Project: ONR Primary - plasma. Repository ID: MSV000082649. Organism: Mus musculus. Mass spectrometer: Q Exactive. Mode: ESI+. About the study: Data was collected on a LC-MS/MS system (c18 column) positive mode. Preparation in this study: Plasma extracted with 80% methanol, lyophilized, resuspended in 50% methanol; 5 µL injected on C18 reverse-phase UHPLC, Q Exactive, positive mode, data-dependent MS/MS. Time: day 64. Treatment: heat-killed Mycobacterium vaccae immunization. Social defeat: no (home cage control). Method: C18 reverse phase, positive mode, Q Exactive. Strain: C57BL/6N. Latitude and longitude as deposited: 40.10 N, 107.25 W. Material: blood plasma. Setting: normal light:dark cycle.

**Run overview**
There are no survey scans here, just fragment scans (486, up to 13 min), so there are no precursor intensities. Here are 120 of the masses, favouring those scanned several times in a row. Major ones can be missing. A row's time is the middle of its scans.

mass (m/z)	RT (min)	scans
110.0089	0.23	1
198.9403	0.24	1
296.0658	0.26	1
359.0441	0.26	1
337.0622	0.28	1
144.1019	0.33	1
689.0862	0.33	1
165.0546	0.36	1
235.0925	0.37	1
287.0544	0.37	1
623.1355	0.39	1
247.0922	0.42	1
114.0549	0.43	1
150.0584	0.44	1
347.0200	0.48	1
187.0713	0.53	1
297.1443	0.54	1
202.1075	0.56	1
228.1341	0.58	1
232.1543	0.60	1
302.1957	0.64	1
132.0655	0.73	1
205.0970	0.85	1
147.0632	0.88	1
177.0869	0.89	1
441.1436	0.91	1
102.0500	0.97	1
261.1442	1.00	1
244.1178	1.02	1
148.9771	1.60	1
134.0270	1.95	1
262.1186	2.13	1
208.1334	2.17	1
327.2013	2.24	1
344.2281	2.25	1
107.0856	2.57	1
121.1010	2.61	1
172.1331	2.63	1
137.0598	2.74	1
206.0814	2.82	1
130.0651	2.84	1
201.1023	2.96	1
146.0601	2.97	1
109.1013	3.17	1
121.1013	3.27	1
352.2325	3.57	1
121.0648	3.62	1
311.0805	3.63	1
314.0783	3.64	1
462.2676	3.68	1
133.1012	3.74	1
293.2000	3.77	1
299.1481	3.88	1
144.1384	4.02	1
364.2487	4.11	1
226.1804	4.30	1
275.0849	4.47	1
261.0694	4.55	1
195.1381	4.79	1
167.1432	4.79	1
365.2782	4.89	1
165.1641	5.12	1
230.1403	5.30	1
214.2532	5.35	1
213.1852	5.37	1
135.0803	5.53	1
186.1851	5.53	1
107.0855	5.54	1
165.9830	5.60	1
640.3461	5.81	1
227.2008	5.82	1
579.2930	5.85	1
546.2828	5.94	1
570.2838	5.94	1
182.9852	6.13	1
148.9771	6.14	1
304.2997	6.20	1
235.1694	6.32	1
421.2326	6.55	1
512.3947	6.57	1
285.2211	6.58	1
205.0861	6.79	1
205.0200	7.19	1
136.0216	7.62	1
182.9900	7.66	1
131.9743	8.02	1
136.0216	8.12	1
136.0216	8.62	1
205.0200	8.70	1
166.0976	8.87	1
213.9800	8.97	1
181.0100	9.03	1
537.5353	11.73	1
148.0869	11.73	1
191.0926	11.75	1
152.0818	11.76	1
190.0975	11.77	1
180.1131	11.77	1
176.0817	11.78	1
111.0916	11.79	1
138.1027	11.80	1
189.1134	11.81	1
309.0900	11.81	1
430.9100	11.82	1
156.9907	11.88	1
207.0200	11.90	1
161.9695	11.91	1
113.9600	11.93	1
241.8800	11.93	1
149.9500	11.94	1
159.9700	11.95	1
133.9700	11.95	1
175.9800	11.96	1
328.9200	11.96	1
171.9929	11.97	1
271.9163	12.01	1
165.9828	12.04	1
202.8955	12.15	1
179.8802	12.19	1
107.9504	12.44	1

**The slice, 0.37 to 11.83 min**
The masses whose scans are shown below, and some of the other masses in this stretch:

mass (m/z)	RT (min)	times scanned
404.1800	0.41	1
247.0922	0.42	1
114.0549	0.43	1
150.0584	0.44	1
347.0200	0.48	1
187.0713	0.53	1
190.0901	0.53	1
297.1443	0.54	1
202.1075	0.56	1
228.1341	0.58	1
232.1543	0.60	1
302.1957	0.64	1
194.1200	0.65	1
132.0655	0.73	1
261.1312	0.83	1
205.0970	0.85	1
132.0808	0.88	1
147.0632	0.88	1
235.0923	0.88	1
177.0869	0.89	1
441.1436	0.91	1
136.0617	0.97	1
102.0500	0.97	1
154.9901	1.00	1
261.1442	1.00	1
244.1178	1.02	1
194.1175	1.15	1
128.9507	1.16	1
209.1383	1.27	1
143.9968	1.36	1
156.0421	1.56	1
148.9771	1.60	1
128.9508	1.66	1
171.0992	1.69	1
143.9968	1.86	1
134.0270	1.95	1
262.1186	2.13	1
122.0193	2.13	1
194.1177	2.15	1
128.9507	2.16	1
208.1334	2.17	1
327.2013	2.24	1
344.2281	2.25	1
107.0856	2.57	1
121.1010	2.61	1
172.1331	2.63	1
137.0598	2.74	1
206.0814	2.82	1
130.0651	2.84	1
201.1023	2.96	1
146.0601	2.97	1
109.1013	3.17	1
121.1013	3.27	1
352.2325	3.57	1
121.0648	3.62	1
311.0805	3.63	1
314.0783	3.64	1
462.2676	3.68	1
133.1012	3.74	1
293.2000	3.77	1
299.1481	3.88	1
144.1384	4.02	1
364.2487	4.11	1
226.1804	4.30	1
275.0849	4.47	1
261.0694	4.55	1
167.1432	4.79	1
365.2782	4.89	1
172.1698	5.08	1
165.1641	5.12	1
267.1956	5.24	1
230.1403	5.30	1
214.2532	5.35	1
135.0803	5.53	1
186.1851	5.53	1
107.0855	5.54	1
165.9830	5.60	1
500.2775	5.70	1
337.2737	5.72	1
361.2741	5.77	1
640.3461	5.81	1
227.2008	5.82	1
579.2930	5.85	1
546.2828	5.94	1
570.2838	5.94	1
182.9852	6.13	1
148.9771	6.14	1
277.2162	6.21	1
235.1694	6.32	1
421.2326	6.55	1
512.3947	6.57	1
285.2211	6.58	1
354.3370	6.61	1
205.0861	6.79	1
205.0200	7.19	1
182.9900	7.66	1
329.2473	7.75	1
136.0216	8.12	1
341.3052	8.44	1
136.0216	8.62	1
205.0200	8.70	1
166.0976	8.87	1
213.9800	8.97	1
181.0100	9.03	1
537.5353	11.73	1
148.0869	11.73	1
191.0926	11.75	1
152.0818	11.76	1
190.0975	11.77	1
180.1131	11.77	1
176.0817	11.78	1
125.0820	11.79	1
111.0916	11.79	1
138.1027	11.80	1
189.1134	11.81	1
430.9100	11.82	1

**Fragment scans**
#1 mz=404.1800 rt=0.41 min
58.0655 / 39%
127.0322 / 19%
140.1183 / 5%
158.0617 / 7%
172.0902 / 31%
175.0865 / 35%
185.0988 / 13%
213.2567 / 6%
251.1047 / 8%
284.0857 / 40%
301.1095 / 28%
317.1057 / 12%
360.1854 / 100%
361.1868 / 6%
Small ions: 140.1183 C7H14N3+, 58.0655 C3H8N+.

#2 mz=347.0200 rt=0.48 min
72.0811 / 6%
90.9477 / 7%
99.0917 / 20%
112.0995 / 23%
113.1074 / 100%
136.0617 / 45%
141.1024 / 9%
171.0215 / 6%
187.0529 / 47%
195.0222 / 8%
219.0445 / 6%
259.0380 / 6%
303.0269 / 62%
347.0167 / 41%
Small ions: 141.1024 C7H13N2O+, 136.0617 C5H6N5+, 113.1074 C6H13N2+, 99.0917 C5H11N2+, 72.0811 C4H10N+. Possible markers: 136.0617 (protonated adenine).

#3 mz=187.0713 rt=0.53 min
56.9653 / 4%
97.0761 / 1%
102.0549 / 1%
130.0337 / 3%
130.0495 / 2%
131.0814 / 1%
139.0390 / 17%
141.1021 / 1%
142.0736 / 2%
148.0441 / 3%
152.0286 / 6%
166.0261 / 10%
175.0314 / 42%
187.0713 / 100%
Ion formula probably C7H11N2O4+. The call may need more than this one scan.

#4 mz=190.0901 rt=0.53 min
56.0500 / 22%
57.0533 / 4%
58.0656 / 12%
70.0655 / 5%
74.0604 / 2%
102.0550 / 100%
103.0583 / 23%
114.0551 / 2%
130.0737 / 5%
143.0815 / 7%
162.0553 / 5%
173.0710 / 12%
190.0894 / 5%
[M+H]+ of C7H12N2O4; best candidate, uncertain: 2-[3-(carboxymethyl)imidazolidin-1-yl]acetic acid, O=C(O)CN1CCN(CC(=O)O)C1. Likely class: Carboxylic acids and derivatives. What was isolated is the M+1 isotope of that ion.

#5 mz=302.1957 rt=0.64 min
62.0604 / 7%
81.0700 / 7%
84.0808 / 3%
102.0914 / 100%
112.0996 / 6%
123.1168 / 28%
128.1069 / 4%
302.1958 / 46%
[M+H]+ of C15H27NO5; best candidate, uncertain: CC1(C)CC(OC(=O)CCC(=O)O)CC(C)(C)N1CCO.
Annotated peaks: 302.1958 precursor; 123.1168 C9H15+; 102.0914 C5H12NO+; 81.0700 C6H9+; 62.0604 C2H8NO+
Chance of each structure for C15H27NO5 [M+H]+: 65% CC1(C)CC(OC(=O)CCC(=O)O)CC(C)(C)N1CCO; 5% CC1(C)CC(O)CC(C)(C)N1CCOC(=O)CCC(=O)O; 4% CCON1C(C)(C)CC(OC(=O)CCC(=O)O)CC1(C)C; 3% CC(O)N1C(C)(C)CC(OC(=O)CCC(=O)O)CC1(C)C; 23% not listed

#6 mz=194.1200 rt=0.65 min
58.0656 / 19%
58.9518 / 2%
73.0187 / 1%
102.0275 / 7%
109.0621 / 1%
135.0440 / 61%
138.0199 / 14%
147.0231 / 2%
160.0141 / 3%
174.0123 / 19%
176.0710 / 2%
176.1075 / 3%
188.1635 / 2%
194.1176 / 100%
C11H16NO2+; most likely C11H15NO2 as [M+H]+. No structure assigned.
Annotated peaks: 194.1176 precursor; 176.1075 C11H14NO+ (H2O lost); 135.0440 C8H7O2+ (C3H9N lost); 58.0656 C3H8N+
Chance of each structure for C11H15NO2 [M+H]+: 17% Butyl 4-aminobenzoate, CCCCOC(=O)c1ccc(N)cc1; 83% not listed

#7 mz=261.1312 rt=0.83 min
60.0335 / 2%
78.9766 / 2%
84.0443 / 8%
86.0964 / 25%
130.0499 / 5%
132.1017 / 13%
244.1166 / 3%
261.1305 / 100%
Small ions: 132.1017 C6H14NO2+, 86.0964 C5H12N+, 84.0443 C4H6NO+. Possible markers: 86.0964 (leucine or isoleucine immonium), 84.0443 (glutamate or glutamine fragment).

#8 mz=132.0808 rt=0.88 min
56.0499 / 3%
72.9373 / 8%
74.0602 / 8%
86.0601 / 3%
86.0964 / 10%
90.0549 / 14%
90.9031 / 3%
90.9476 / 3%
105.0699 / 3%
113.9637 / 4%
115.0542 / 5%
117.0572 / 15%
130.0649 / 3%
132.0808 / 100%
Composition C9H10N+; not identified further.

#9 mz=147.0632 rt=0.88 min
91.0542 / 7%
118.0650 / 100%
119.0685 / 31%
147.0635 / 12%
Unknown.

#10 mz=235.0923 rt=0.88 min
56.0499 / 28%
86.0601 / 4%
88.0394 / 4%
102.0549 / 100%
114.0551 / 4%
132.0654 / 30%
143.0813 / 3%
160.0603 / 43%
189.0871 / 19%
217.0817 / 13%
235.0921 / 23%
[M+H]+ of C8H14N2O6, probably Ethylenediaminetriacetic acid, O=C(O)CNCCN(CC(=O)O)CC(=O)O. Likely class: Carboxylic acids and derivatives.
Annotated peaks: 235.0921 precursor; 217.0817 C8H13N2O5+ (H2O lost); 189.0871 C7H13N2O4+ (CH2O2 lost); 160.0603 C6H10NO4+ (C2H5NO2 lost); 132.0654 C5H10NO3+; 102.0549 C4H8NO2+; 56.0499 C3H6N+
Chance of each structure for C8H14N2O6 [M+H]+: 71% Ethylenediaminetriacetic acid, O=C(O)CNCCN(CC(=O)O)CC(=O)O; 29% not listed

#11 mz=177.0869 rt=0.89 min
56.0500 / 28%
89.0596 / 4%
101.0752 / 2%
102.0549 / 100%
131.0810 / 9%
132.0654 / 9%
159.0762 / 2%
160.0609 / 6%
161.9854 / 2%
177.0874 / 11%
[M+H]+ of C6H12N2O4, probably Ethylenediaminediacetic acid, O=C(O)CNCCNCC(=O)O. Likely class: Carboxylic acids and derivatives.
Annotated peaks: 177.0874 precursor; 160.0609 C6H10NO4+ (NH3 lost); 132.0654 C5H10NO3+ (CH3NO lost); 131.0810 C5H11N2O2+ (CH2O2 lost); 102.0549 C4H8NO2+ (C2H5NO2 lost); 89.0596 C4H9O2+ (C2H4N2O2 lost); 56.0500 C3H6N+
Chance of each structure for C6H12N2O4 [M+H]+: 72% Ethylenediaminediacetic acid, O=C(O)CNCCNCC(=O)O; 11% 2-[2-aminoethyl(carboxymethyl)amino]acetic acid, NCCN(CC(=O)O)CC(=O)O; 17% not listed

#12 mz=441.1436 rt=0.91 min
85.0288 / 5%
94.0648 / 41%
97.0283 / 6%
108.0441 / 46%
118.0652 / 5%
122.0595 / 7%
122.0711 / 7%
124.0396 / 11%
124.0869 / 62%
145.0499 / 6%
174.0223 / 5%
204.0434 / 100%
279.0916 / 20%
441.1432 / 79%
[M+H]+ of C18H24N4O7S, probably Cc1cc(C)nc(NS(=O)(=O)c2ccc(NC3OC(CO)C(O)C(O)C3O)cc2)n1. Likely class: Benzene and substituted derivatives.
Annotated peaks: 441.1432 precursor; 279.0916 C12H15N4O2S+; 174.0223 C6H8NO3S+; 124.0869 C6H10N3+; 124.0396 C6H6NO2+; 122.0711 C6H8N3+; 122.0595 C7H8NO+; 118.0652 C8H8N+; 108.0441 C6H6NO+; 97.0283 C5H5O2+; 94.0648 C6H8N+; 85.0288 C4H5O2+
Chance of each structure for C18H24N4O7S [M+H]+: 71% Cc1cc(C)nc(NS(=O)(=O)c2ccc(NC3OC(CO)C(O)C(O)C3O)cc2)n1; 29% not listed

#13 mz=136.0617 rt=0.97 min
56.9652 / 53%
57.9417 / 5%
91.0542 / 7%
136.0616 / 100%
Composition C5H6N5+; not identified further. This scan alone may not settle the call.

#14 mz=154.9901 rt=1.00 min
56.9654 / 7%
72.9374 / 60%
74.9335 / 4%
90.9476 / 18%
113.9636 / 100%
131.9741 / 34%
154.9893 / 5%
Reads as inorganic or metal-containing ion.

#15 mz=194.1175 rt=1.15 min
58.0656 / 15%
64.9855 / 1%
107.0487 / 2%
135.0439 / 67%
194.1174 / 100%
[M]+ of C11H16NO2; best candidate, uncertain: (4-carboxyphenyl)methyl-trimethylazanium, C[N+](C)(C)Cc1ccc(C(=O)O)cc1.
Annotated peaks: 194.1174 precursor; 135.0439 C8H7O2+ (C3H9N lost); 58.0656 C3H8N+
Chance of each structure for C11H16NO2 [M]+: 58% (4-carboxyphenyl)methyl-trimethylazanium, C[N+](C)(C)Cc1ccc(C(=O)O)cc1; 6% (3-carboxyphenyl)methyl-trimethylazanium, C[N+](C)(C)Cc1cccc(C(=O)O)c1; 36% not listed

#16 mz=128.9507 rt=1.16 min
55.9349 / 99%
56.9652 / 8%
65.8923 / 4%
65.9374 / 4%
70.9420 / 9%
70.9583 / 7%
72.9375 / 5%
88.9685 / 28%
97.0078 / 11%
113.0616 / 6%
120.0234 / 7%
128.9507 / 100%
Reads as inorganic or metal-containing ion.

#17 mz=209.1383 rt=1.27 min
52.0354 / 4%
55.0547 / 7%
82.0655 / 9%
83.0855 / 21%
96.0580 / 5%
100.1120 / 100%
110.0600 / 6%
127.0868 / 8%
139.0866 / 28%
Composition C9H21O5+; not identified further. Some main peaks are unassigned, so the spectrum may be mixed.

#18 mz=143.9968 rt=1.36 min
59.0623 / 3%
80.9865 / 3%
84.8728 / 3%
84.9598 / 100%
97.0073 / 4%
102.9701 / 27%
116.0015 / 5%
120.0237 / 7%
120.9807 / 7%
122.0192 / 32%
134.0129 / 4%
Reads as inorganic or metal-containing ion. This scan alone may not settle the call.

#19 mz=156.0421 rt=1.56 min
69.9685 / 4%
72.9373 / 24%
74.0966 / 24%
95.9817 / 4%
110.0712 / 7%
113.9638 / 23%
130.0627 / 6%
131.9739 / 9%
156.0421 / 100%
Composition C8H7NNaO+; not identified further. Another ion of the same compound would help confirm this.

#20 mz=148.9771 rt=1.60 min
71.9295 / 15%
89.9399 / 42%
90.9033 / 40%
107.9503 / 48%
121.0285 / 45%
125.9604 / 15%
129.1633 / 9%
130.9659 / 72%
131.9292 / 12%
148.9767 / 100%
Reads as inorganic or metal-containing ion.

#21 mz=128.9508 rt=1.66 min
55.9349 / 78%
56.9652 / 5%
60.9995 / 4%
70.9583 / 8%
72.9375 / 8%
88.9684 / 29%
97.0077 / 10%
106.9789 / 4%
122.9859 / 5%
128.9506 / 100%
Reads as inorganic or metal-containing ion.

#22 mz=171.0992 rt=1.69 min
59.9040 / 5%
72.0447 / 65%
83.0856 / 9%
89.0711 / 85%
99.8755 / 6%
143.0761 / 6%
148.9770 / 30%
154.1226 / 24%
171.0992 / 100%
Not annotated.

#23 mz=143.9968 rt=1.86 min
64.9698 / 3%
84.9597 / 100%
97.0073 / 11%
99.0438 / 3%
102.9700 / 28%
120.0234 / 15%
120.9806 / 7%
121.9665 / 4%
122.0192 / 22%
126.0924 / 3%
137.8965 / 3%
Reads as inorganic or metal-containing ion. This scan alone may not settle the call.

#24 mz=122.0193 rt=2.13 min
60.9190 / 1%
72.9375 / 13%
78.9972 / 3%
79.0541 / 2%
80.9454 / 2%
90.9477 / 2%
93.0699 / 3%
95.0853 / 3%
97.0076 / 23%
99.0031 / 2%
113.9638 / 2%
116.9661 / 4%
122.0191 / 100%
Unknown.

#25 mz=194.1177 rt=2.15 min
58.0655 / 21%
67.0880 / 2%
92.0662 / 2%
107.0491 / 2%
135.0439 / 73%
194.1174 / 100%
[M]+ of C11H16NO2; best candidate, uncertain: (4-carboxyphenyl)methyl-trimethylazanium, C[N+](C)(C)Cc1ccc(C(=O)O)cc1.
Annotated peaks: 194.1174 precursor; 135.0439 C8H7O2+ (C3H9N lost); 58.0655 C3H8N+
Chance of each structure for C11H16NO2 [M]+: 58% (4-carboxyphenyl)methyl-trimethylazanium, C[N+](C)(C)Cc1ccc(C(=O)O)cc1; 6% (3-carboxyphenyl)methyl-trimethylazanium, C[N+](C)(C)Cc1cccc(C(=O)O)c1; 36% not listed

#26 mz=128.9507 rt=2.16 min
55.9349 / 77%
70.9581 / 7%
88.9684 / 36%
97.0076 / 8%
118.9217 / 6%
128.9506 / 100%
Reads as inorganic or metal-containing ion.

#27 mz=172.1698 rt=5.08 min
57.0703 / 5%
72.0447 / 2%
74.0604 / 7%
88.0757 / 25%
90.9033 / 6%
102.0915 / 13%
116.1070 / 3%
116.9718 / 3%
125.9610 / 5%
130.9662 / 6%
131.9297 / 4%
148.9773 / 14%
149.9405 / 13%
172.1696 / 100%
C10H22NO+; most likely C10H21NO as [M+H]+. No structure assigned.
Annotated peaks: 172.1696 precursor; 116.1070 C6H14NO+ (C4H8 lost); 102.0915 C5H12NO+ (C5H10 lost); 88.0757 C4H10NO+ (C6H12 lost); 74.0604 C3H8NO+ (C7H14 lost); 72.0447 C3H6NO+; 57.0703 C4H9+
Chance of each structure for C10H21NO [M+H]+: 49% Decanamide, CCCCCCCCCC(N)=O; 51% not listed

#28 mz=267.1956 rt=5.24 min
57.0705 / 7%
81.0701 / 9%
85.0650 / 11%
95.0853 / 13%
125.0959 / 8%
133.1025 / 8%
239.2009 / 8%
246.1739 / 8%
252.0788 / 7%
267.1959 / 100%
Composition C16H27O3+; not identified further.
Annotated peaks: 267.1959 precursor; 239.2009 C15H27O2+ (CO lost); 125.0959 C8H13O+; 95.0853 C7H11+; 85.0650 C5H9O+; 81.0701 C6H9+; 57.0705 C4H9+
Chance of each structure for C16H26O3 [M+H]+: 38% Juvabione, COC(=O)C1=CCC(C(C)CC(=O)CC(C)C)CC1; 14% CC1CCC2C(C)COC3CC4(C)CCC1C32OO4; 11% CC1CCOC1C(=O)OC1CC2CCC1(C)C2(C)C; 37% not listed

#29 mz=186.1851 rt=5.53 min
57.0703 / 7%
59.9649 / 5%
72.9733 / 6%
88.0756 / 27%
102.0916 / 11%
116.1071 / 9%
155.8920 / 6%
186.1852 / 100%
C11H24NO+; most likely C11H23NO as [M+H]+. No structure assigned.
Annotated peaks: 186.1852 precursor; 116.1071 C6H14NO+ (C5H10 lost); 102.0916 C5H12NO+ (C6H12 lost); 88.0756 C4H10NO+ (C7H14 lost); 57.0703 C4H9+
Chance of each structure for C11H23NO [M+H]+: 7% undecanamide, CCCCCCCCCCC(N)=O; 3% N-pentylhexanamide, CCCCCNC(=O)CCCCC; 90% not listed

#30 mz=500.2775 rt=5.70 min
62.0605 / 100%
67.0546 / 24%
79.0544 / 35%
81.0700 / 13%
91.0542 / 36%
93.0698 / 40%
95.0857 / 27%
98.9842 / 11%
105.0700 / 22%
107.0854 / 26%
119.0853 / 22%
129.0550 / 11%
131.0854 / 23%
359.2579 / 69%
LPE 20:5, C25H42NO7P, [M+H]+; lysophosphatidylethanolamine by its class-specific fragments. The chain is known only by its carbons and double bonds.
Annotated peaks: 359.2579 C23H35O3+; 131.0854 C10H11+; 129.0550 C6H9O3+; 119.0853 C9H11+; 107.0854 C8H11+; 105.0700 C8H9+; 98.9842 H4O4P+; 95.0857 C7H11+; 93.0698 C7H9+; 91.0542 C7H7+; 81.0700 C6H9+; 79.0544 C6H7+; 67.0546 C5H7+; 62.0605 C2H8NO+

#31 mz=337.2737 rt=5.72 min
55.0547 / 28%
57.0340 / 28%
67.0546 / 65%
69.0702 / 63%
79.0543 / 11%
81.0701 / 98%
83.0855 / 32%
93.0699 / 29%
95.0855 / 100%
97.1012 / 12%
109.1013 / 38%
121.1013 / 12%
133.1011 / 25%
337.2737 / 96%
Composition C21H37O3+; not identified further.
Annotated peaks: 337.2737 precursor; 133.1011 C10H13+; 121.1013 C9H13+; 109.1013 C8H13+; 97.1012 C7H13+; 95.0855 C7H11+; 93.0699 C7H9+; 83.0855 C6H11+; 81.0701 C6H9+; 79.0543 C6H7+; 69.0702 C5H9+; 67.0546 C5H7+; 57.0340 C3H5O+; 55.0547 C4H7+

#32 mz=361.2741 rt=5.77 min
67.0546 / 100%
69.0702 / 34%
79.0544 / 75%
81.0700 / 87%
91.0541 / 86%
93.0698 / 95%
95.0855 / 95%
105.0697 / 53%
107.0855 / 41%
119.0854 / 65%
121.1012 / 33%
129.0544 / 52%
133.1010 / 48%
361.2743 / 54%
Composition C23H37O3+; not identified further.
Annotated peaks: 361.2743 precursor; 133.1010 C10H13+; 129.0544 C6H9O3+; 121.1012 C9H13+; 119.0854 C9H11+; 107.0855 C8H11+; 105.0697 C8H9+; 95.0855 C7H11+; 93.0698 C7H9+; 91.0541 C7H7+; 81.0700 C6H9+; 79.0544 C6H7+; 69.0702 C5H9+; 67.0546 C5H7+

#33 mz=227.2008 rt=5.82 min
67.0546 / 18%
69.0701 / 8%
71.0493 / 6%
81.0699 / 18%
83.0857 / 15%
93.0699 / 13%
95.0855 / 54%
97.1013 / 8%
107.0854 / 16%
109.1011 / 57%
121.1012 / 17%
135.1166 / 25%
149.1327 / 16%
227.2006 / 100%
C14H27O2+; most likely C14H26O2 as [M+H]+. No structure assigned.
Annotated peaks: 227.2006 precursor; 149.1327 C11H17+; 121.1012 C9H13+; 109.1011 C8H13+; 107.0854 C8H11+; 97.1013 C7H13+; 95.0855 C7H11+; 93.0699 C7H9+; 83.0857 C6H11+; 81.0699 C6H9+; 71.0493 C4H7O+; 69.0701 C5H9+; 67.0546 C5H7+
Chance of each structure for C14H26O2 [M+H]+: 6% oxacyclopentadecan-8-one, O=C1CCCCCCCOCCCCCC1; 5% 14-hydroxytetradec-9-en-2-one, CC(=O)CCCCCCC=CCCCCO; 4% tetradeca-5,9-diene-1,14-diol, OCCCCC=CCCC=CCCCCO; 85% not listed

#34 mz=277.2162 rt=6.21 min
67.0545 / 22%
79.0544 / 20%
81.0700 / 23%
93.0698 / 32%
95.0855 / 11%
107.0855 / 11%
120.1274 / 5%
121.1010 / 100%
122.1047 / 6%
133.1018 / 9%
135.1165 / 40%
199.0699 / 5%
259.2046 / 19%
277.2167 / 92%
Composition C18H29O2+; not identified further. Likely class: Fatty Acyls.
Annotated peaks: 277.2167 precursor; 259.2046 C18H27O+ (H2O lost); 135.1165 C10H15+; 133.1018 C10H13+; 121.1010 C9H13+; 107.0855 C8H11+; 95.0855 C7H11+; 93.0698 C7H9+; 81.0700 C6H9+; 79.0544 C6H7+; 67.0545 C5H7+

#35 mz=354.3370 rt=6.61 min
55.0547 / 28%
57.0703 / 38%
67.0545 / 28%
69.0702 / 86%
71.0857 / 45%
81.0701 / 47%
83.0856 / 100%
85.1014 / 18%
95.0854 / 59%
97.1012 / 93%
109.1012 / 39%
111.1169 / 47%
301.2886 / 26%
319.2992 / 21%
Composition C22H44NO2+; not identified further. Likely class: Fatty Acyls.
Annotated peaks: 319.2992 C22H39O+ (H2O + NH3 lost); 301.2886 C22H37+ (2 H2O + NH3 lost); 111.1169 C8H15+; 109.1012 C8H13+; 97.1012 C7H13+; 95.0854 C7H11+; 85.1014 C6H13+; 83.0856 C6H11+; 81.0701 C6H9+; 71.0857 C5H11+; 69.0702 C5H9+; 67.0545 C5H7+; 57.0703 C4H9+; 55.0547 C4H7+

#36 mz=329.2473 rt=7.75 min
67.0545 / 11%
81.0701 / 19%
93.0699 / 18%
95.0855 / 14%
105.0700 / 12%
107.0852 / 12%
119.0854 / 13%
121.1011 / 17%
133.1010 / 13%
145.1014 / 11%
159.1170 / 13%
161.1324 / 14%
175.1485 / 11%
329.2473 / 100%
Composition C22H33O2+; not identified further. Likely class: Fatty Acyls.
Annotated peaks: 329.2473 precursor; 175.1485 C13H19+; 161.1324 C12H17+; 159.1170 C12H15+; 145.1014 C11H13+; 133.1010 C10H13+; 121.1011 C9H13+; 119.0854 C9H11+; 107.0852 C8H11+; 105.0700 C8H9+; 95.0855 C7H11+; 93.0699 C7H9+; 81.0701 C6H9+; 67.0545 C5H7+

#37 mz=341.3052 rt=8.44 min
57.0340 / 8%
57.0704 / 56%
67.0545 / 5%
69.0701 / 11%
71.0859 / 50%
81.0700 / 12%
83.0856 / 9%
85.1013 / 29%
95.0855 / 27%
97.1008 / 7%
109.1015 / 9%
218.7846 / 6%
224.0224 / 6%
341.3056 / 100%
Composition C21H41O3+; not identified further. Likely class: Glycerolipids.
Annotated peaks: 341.3056 precursor; 109.1015 C8H13+; 97.1008 C7H13+; 95.0855 C7H11+; 85.1013 C6H13+; 83.0856 C6H11+; 81.0700 C6H9+; 71.0859 C5H11+; 69.0701 C5H9+; 67.0545 C5H7+; 57.0704 C4H9+; 57.0340 C3H5O+

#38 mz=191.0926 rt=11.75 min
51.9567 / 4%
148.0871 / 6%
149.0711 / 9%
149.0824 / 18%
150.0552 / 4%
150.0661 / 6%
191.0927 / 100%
Composition C9H11N4O+; not identified further.
Annotated peaks: 191.0927 precursor; 150.0661 C7H8N3O+ (C2H3N lost); 149.0824 C7H9N4+ (C2H2O lost); 149.0711 C8H9N2O+ (CH2N2 lost); 148.0871 C8H10N3+ (HNCO lost)

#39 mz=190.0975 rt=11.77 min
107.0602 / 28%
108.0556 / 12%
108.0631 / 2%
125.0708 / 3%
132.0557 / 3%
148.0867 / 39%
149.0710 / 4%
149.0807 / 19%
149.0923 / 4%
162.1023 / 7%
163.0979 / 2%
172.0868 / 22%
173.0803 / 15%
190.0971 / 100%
C10H12N3O+; most likely C10H11N3O as [M+H]+. No structure assigned.
Annotated peaks: 190.0971 precursor; 172.0868 C10H10N3+ (H2O lost); 162.1023 C9H12N3+ (CO lost); 149.0710 C8H9N2O+ (C2H3N lost); 148.0867 C8H10N3+ (C2H2O lost); 132.0557 C7H6N3+ (C3H6O lost); 125.0708 C6H9N2O+ (C4H3N lost); 108.0556 C5H6N3+ (C5H6O lost); 107.0602 C6H7N2+ (C4H5NO lost)
Chance of each structure for C10H11N3O [M+H]+: 10% Cc1cc(C)n2c(=O)cc(C)nc2n1 (in silico); 90% not listed

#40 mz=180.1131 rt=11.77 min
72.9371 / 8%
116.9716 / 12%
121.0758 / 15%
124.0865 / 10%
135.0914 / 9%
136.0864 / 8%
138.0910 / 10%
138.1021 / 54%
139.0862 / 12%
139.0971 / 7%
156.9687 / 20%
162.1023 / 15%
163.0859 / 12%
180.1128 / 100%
Composition C9H14N3O+; not identified further.
Annotated peaks: 180.1128 precursor; 163.0859 C9H11N2O+ (NH3 lost); 162.1023 C9H12N3+ (H2O lost); 139.0862 C7H11N2O+ (C2H3N lost); 138.1021 C7H12N3+ (C2H2O lost); 138.0910 C8H12NO+ (CH2N2 lost); 136.0864 C7H10N3+ (C2H4O lost); 135.0914 C8H11N2+ (CH3NO lost); 124.0865 C6H10N3+ (C3H4O lost); 121.0758 C7H9N2+ (C2H5NO lost)

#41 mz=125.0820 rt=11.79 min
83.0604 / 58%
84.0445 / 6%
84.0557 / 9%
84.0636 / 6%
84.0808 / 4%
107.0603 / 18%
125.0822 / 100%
C5H9N4+; most likely C5H8N4 as [M+H]+. No structure assigned.
Annotated peaks: 125.0822 precursor; 84.0557 C3H6N3+ (C2H3N lost); 83.0604 C4H7N2+ (CH2N2 lost)
Chance of each structure for C5H8N4 [M+H]+: 11% 4,6-dimethyl-1,3,5-triazin-2-amine, Cc1nc(C)nc(N)n1; 89% not listed

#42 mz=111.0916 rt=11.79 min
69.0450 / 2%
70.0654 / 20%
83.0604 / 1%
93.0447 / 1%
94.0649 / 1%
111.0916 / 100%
Composition C6H11N2+; not identified further.
Annotated peaks: 111.0916 precursor; 83.0604 C4H7N2+ (C2H4 lost); 70.0654 C4H8N+ (C2H3N lost); 69.0450 C3H5N2+ (C3H6 lost)

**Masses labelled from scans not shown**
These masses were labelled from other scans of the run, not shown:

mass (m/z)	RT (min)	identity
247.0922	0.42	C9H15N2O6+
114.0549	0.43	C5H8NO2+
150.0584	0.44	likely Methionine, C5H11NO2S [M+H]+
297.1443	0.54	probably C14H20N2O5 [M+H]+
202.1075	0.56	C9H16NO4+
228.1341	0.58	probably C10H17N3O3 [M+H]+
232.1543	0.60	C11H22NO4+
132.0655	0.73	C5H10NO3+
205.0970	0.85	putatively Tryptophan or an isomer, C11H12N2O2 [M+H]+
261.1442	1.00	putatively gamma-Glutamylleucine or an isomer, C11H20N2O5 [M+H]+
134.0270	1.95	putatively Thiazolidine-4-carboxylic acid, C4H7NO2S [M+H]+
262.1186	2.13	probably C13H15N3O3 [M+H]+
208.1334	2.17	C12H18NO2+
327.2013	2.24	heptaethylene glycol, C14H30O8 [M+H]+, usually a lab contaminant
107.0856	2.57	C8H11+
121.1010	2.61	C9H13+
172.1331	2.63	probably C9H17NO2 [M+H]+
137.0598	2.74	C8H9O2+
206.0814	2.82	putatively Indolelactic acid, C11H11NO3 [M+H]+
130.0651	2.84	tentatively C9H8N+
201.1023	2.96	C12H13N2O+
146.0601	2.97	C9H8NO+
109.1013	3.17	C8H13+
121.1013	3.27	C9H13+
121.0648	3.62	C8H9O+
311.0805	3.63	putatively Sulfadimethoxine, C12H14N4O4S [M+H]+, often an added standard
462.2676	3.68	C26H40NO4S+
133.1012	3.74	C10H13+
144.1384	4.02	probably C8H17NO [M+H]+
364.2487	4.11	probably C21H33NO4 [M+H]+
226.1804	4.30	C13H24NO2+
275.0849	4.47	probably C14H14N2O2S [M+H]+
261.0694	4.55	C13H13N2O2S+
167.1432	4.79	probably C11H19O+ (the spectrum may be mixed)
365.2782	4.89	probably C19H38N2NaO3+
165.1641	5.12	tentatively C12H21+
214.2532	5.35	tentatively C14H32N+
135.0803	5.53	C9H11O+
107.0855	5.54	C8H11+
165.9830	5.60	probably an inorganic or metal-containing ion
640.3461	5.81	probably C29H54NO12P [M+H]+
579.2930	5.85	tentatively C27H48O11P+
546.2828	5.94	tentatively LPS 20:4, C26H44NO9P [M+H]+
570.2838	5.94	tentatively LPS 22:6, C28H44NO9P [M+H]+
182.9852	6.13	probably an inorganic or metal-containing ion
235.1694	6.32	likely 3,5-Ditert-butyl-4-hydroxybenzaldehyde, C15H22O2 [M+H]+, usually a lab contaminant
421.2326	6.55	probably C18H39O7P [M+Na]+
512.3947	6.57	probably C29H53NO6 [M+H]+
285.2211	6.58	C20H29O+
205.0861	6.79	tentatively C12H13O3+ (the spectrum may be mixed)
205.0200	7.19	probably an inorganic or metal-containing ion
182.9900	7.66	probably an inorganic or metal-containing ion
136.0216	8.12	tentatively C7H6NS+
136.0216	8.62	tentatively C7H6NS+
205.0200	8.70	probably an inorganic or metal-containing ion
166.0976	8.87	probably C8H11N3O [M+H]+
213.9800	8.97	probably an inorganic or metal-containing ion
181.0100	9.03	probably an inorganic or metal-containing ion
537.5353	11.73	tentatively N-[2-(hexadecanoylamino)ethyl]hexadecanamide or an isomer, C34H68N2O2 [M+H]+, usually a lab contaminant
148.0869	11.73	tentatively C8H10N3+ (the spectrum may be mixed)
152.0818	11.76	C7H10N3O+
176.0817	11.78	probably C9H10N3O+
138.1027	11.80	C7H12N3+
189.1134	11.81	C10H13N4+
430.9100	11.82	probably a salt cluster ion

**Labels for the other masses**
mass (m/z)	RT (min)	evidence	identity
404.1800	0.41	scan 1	not assigned
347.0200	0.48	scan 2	not assigned
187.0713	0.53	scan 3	tentatively C7H11N2O4+
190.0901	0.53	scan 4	perhaps an isotope peak of C7H13N2O4+
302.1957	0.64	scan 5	tentatively CC1(C)CC(OC(=O)CCC(=O)O)CC(C)(C)N1CCO, C15H27NO5 [M+H]+, usually a lab contaminant
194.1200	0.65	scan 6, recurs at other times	probably C11H15NO2 [M+H]+ (perhaps background, or a peak's tail)
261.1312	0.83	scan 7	not assigned
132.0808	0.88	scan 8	probably C9H10N+
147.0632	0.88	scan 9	not assigned
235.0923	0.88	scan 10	likely Ethylenediaminetriacetic acid, C8H14N2O6 [M+H]+
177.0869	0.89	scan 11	likely Ethylenediaminediacetic acid, C6H12N2O4 [M+H]+
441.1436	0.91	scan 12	likely Cc1cc(C)nc(NS(=O)(=O)c2ccc(NC3OC(CO)C(O)C(O)C3O)cc2)n1, C18H24N4O7S [M+H]+
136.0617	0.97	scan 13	probably C5H6N5+
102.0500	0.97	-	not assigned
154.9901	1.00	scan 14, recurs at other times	probably an inorganic or metal-containing ion (perhaps background, or a peak's tail)
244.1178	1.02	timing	probably [M+H-NH3]+ of the molecule that gives 261.1442 (putatively gamma-Glutamylleucine or an isomer)
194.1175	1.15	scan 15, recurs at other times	tentatively (4-carboxyphenyl)methyl-trimethylazanium, C11H16NO2 [M]+, usually a lab contaminant (perhaps background, or a peak's tail)
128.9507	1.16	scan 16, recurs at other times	probably an inorganic or metal-containing ion (perhaps background, or a peak's tail)
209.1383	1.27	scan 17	probably C9H21O5+ (the spectrum may be mixed)
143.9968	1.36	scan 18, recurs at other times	probably an inorganic or metal-containing ion (perhaps background, or a peak's tail)
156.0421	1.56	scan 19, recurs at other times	probably C8H7NNaO+ (perhaps background, or a peak's tail)
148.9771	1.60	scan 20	probably an inorganic or metal-containing ion
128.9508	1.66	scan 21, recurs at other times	probably an inorganic or metal-containing ion (perhaps background, or a peak's tail)
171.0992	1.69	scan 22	not assigned
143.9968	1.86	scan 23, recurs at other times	probably an inorganic or metal-containing ion (perhaps background, or a peak's tail)
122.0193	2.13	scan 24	not assigned
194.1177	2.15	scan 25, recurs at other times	tentatively (4-carboxyphenyl)methyl-trimethylazanium, C11H16NO2 [M]+, usually a lab contaminant (perhaps background, or a peak's tail)
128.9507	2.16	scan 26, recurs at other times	probably an inorganic or metal-containing ion (perhaps background, or a peak's tail)
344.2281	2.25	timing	probably [M+NH4]+ of the molecule that gives 327.2013 (heptaethylene glycol), usually a lab contaminant
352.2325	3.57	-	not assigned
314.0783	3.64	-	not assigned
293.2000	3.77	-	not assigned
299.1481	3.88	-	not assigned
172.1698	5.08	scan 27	probably C10H21NO [M+H]+
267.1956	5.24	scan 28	C16H27O3+
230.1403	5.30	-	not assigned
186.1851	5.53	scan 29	probably C11H23NO [M+H]+
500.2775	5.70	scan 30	LPE 20:5, C25H42NO7P [M+H]+
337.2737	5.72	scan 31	C21H37O3+
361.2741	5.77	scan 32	C23H37O3+
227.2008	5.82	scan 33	probably C14H26O2 [M+H]+
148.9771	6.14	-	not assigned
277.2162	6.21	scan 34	C18H29O2+
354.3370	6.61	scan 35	C22H44NO2+
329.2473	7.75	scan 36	C22H33O2+
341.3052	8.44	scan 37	C21H41O3+
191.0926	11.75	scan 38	C9H11N4O+
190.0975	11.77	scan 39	probably C10H11N3O [M+H]+
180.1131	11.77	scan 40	C9H14N3O+
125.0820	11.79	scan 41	probably C5H8N4 [M+H]+
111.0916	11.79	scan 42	C6H11N2+

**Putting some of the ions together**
- At 1.00 min, 2 masses probably come from one molecule, putatively gamma-Glutamylleucine or an isomer (C11H20N2O5): 261.1442 [M+H]+ and 244.1178 [M+H-NH3]+.
- At 2.24 min, 2 masses probably come from one molecule, heptaethylene glycol (C14H30O8), usually a lab contaminant: 327.2013 [M+H]+ and 344.2281 [M+NH4]+.